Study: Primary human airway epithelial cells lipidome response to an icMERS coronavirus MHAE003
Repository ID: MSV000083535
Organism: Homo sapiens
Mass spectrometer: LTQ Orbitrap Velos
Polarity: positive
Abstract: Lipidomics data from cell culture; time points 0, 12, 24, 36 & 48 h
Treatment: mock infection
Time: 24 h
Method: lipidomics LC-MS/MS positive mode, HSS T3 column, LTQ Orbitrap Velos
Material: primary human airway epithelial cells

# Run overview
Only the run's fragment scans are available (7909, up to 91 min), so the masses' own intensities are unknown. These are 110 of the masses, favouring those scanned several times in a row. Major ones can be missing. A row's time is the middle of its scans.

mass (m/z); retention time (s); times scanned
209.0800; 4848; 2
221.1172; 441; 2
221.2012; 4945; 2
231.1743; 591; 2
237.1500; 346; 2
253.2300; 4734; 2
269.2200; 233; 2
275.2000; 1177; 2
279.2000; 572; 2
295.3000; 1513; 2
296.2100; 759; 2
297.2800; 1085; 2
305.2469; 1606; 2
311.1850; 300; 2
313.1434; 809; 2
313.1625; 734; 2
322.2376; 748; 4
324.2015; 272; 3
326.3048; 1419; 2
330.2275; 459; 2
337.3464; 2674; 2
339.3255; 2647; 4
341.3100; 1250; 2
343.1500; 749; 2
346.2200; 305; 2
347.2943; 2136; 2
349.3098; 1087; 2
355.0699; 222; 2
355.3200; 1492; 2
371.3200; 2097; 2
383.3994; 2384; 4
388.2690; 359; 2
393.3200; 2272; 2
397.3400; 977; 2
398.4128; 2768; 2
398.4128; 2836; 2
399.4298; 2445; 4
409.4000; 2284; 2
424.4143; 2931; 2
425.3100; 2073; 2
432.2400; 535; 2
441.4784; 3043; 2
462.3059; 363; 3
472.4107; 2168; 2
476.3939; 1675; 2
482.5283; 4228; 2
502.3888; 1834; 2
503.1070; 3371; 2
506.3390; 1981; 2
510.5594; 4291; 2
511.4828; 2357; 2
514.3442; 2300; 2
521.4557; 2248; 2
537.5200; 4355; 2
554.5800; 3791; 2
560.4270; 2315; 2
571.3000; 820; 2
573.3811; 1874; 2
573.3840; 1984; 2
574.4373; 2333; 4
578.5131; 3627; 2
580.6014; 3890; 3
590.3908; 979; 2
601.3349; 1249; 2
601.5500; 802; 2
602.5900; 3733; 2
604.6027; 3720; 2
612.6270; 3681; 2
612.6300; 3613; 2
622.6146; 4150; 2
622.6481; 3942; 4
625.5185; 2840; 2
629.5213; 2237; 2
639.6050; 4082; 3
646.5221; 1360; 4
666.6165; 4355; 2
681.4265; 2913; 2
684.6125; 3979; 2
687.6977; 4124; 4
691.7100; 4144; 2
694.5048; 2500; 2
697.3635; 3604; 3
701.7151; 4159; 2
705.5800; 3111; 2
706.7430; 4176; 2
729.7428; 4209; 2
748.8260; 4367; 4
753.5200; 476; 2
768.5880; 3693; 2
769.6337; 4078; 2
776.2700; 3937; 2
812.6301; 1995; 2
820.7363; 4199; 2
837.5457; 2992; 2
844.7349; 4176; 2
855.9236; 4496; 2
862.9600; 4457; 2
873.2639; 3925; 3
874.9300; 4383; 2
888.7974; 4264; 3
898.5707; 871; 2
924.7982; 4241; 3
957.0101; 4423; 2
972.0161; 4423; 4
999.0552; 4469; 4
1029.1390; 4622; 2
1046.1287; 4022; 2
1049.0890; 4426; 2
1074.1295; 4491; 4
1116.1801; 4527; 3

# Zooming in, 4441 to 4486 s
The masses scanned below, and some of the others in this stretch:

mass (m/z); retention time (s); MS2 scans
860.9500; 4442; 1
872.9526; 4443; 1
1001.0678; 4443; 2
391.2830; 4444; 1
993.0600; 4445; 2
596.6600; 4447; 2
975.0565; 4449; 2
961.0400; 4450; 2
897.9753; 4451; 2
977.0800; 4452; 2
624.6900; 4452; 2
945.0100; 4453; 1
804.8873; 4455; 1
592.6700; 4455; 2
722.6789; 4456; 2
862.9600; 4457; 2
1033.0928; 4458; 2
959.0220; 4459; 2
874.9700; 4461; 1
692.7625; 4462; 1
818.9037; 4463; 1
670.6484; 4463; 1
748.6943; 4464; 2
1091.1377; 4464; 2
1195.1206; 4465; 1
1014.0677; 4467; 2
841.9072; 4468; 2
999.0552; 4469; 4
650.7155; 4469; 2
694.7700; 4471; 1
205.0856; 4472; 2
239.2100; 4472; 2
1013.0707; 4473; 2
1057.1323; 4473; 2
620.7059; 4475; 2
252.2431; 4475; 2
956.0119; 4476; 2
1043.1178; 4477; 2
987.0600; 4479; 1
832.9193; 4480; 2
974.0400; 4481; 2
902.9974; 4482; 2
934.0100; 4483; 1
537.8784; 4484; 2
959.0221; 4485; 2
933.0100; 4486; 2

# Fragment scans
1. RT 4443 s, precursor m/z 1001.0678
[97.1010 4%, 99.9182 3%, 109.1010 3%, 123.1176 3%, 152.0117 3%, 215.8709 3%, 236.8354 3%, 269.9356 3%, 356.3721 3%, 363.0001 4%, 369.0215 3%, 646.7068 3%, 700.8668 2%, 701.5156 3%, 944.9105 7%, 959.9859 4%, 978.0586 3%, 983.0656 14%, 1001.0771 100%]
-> Low-mass fragments fit 123.1176 C9H15+, 109.1010 C8H13+, 97.1010 C7H13+.

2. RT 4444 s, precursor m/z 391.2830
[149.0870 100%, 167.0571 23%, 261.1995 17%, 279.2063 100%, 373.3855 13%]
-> Tentative composition C24H39O4+. This scan alone may not settle the call. Much of the strong signal is not assigned to this ion.

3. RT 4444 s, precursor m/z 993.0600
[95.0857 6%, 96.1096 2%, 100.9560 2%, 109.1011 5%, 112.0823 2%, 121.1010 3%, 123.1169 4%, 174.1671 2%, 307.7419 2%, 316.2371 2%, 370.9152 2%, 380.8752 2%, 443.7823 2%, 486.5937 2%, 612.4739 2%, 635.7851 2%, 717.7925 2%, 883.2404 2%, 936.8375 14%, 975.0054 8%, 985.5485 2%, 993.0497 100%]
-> Low-mass fragments fit 123.1169 C9H15+, 121.1010 C9H13+, 109.1011 C8H13+, 95.0857 C7H11+.

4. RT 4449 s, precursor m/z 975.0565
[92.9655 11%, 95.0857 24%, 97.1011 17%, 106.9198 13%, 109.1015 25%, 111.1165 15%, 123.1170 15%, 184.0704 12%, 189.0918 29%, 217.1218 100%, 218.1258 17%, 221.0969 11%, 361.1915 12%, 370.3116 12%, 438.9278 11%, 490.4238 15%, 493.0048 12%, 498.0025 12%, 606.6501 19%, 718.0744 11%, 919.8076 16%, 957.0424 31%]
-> Low-mass fragments fit 123.1170 C9H15+, 111.1165 C8H15+, 109.1015 C8H13+, 97.1011 C7H13+, 95.0857 C7H11+.

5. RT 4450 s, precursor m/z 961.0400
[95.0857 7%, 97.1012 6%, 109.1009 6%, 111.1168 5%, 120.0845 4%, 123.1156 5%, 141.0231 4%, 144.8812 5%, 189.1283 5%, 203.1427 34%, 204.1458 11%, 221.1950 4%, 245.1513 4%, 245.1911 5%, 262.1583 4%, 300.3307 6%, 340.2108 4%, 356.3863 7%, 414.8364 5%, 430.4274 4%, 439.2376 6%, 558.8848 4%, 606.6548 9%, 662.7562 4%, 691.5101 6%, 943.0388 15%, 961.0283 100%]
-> Low-mass fragments fit 111.1168 C8H15+, 109.1009 C8H13+, 97.1012 C7H13+, 95.0857 C7H11+.

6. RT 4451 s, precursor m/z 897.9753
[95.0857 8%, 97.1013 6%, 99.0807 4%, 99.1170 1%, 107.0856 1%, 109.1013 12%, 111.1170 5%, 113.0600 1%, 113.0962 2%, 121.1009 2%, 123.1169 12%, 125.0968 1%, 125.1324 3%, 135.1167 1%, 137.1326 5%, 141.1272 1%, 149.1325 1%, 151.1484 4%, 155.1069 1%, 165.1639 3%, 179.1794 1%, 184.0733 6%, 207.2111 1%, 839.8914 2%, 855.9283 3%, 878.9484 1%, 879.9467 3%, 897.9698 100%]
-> Precursor loses C3H6 to 855.9283. Low-mass fragments fit 165.1639 C12H21+, 151.1484 C11H19+, 149.1325 C11H17+, 137.1326 C10H17+, 135.1167 C10H15+, 125.1324 C9H17+, 125.0968 C8H13O+, 123.1169 C9H15+, 121.1009 C9H13+, 111.1170 C8H15+, 109.1013 C8H13+, 107.0856 C8H11+, 99.1170 C7H15+, 97.1013 C7H13+, 95.0857 C7H11+.

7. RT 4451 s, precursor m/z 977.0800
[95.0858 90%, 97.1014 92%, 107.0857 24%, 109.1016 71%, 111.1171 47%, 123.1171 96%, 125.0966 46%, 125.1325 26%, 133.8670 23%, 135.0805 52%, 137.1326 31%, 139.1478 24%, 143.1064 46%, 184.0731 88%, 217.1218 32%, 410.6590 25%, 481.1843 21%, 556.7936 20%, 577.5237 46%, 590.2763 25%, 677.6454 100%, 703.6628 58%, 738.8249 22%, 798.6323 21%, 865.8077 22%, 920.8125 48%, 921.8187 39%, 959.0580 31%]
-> Low-mass fragments fit 139.1478 C10H19+, 137.1326 C10H17+, 125.1325 C9H17+, 125.0966 C8H13O+, 123.1171 C9H15+, 111.1171 C8H15+, 109.1016 C8H13+, 107.0857 C8H11+, 97.1014 C7H13+, 95.0858 C7H11+.

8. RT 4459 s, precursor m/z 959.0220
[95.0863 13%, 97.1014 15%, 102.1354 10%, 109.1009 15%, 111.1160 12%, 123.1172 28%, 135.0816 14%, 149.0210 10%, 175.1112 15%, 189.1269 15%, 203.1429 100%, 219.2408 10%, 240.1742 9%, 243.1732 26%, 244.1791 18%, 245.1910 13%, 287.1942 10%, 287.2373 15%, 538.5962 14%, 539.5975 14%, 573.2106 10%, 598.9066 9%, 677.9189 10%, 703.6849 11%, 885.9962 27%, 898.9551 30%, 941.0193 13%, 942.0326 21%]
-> Low-mass fragments fit 135.0816 C9H11O+, 123.1172 C9H15+, 111.1160 C8H15+, 109.1009 C8H13+, 97.1014 C7H13+, 95.0863 C7H11+.

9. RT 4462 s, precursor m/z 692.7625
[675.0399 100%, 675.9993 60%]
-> Likely inorganic or metal-containing ion. This scan alone may not settle the call. (p = 0.78)

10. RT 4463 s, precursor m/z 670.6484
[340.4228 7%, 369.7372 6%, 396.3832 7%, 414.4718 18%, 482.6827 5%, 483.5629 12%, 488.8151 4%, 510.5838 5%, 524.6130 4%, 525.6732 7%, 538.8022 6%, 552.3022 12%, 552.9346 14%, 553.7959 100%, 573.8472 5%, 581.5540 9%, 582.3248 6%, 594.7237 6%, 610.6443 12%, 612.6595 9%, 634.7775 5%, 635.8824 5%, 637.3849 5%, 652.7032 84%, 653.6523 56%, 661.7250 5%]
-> Tentative composition C45H84NO2+.

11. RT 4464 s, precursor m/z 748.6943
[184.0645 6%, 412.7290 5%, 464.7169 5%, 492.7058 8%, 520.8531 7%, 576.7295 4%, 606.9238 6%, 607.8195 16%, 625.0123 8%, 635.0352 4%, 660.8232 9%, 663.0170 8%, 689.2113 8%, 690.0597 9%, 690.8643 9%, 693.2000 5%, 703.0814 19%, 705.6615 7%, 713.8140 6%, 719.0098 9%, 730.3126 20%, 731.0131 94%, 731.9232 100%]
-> Tentative composition C51H90NO2+.

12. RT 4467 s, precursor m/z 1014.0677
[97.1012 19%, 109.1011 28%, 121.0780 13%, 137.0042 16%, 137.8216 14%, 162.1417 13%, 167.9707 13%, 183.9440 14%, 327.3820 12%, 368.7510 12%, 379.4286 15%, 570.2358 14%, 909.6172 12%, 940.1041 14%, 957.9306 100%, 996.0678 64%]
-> Low-mass fragments fit 109.1011 C8H13+, 97.1012 C7H13+.

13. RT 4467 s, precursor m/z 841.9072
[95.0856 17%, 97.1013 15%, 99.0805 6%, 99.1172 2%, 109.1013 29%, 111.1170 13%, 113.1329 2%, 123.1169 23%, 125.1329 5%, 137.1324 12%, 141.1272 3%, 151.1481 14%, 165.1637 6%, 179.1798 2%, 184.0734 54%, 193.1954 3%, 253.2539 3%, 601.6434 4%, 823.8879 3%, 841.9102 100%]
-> Low-mass fragments fit 165.1637 C12H21+, 151.1481 C11H19+, 137.1324 C10H17+, 125.1329 C9H17+, 123.1169 C9H15+, 111.1170 C8H15+, 109.1013 C8H13+, 97.1013 C7H13+, 95.0856 C7H11+.

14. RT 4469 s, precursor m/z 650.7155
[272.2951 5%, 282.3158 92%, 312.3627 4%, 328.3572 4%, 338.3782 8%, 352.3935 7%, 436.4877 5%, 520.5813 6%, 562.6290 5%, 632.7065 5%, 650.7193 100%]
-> Ion C44H92NO+, likely [M+H]+ of C44H91NO; structure open. (p = 0.83).
Fragment ions:
- 272.2951 C17H38NO+
- 282.3158 C19H40N+
- 312.3627 C21H46N+
- 328.3572 C21H46NO+
- 338.3782 C23H48N+
- 352.3935 C24H50N+
- 436.4877 C30H62N+
- 520.5813 C36H74N+
- 562.6290 C39H80N+
- 632.7065 C44H90N+
- 650.7193 precursor

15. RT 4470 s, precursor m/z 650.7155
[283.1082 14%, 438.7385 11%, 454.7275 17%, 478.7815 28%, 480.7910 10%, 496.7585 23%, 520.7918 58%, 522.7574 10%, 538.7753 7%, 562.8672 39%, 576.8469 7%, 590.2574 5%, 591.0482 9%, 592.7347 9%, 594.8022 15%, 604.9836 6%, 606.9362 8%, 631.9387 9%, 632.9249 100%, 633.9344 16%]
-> Composition C44H92NO+; not identified further. This scan alone may not settle the call.

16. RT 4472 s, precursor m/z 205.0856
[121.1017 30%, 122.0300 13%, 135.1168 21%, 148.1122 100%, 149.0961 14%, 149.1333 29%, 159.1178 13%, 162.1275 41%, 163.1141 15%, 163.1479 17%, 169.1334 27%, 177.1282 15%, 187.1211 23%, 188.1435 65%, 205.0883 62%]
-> Tentative composition C12H13O3+. This scan alone may not settle the call.

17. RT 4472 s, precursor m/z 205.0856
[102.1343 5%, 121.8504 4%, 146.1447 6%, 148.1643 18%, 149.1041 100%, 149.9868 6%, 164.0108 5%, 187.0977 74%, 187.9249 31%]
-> Tentative composition C12H13O3+. This scan alone may not settle the call. Much of the strong signal is not assigned to this ion.

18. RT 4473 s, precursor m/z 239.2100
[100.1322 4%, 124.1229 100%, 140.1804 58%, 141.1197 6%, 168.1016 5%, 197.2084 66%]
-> Composition C14H27N2O+; not identified further. This scan alone may not settle the call. Much of the strong signal is not assigned to this ion.

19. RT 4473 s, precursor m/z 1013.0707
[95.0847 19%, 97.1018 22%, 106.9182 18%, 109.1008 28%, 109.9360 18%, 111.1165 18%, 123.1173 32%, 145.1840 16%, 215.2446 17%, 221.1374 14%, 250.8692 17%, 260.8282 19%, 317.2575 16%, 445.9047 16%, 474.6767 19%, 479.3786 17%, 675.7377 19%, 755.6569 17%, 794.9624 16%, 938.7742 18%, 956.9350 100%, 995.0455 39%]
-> Low-mass fragments fit 123.1173 C9H15+, 111.1165 C8H15+, 109.1008 C8H13+, 97.1018 C7H13+.

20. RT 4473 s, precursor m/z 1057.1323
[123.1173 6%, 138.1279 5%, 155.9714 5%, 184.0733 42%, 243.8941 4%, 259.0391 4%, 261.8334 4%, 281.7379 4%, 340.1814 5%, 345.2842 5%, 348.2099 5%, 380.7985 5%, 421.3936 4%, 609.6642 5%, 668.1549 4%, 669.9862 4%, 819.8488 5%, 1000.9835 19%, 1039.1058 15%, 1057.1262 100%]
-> Low-mass fragments fit 138.1279 C9H16N+, 123.1173 C9H15+.

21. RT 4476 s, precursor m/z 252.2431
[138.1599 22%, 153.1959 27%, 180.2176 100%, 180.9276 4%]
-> Composition C15H30N3+; not identified further. This scan alone may not settle the call. Much of the strong signal is not assigned to this ion.

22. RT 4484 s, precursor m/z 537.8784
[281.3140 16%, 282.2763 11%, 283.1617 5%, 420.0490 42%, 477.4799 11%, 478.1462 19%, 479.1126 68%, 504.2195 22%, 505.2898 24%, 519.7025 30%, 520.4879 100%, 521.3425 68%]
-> Likely inorganic or metal-containing ion. This scan alone may not settle the call. (p = 0.78)

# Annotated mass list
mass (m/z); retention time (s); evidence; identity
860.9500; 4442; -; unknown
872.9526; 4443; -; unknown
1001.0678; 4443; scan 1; unknown
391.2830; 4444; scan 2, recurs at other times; tentatively C24H39O4+ (the spectrum may be mixed) (perhaps background, or a peak's tail)
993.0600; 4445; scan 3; unknown
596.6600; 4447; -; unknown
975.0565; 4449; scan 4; unknown
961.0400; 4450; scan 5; unknown
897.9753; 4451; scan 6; unknown
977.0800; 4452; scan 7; unknown
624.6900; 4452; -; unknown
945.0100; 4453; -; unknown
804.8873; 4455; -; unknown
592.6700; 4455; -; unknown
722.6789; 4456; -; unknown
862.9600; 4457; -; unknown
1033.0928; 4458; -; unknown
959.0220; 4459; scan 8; unknown
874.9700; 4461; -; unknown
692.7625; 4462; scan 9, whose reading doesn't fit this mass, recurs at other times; unknown (perhaps background, or a peak's tail)
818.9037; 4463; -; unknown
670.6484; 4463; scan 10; tentatively C45H84NO2+
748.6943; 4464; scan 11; tentatively C51H90NO2+
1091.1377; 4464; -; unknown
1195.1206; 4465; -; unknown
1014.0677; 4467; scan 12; unknown
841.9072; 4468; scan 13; unknown
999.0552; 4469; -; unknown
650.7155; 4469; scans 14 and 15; probably C44H91NO [M+H]+
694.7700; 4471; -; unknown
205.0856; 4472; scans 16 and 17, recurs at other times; tentatively C12H13O3+ (perhaps background, or a peak's tail)
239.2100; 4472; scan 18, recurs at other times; probably C14H27N2O+ (the spectrum may be mixed) (perhaps background, or a peak's tail)
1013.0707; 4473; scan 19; unknown
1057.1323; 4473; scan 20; unknown
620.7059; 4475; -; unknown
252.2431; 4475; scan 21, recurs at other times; probably C15H30N3+ (the spectrum may be mixed) (perhaps background, or a peak's tail)
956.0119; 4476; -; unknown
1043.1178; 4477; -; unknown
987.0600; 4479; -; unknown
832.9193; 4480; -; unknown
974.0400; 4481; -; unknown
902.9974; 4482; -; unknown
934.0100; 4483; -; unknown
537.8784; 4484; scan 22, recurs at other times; probably an inorganic or metal-containing ion (perhaps background, or a peak's tail)
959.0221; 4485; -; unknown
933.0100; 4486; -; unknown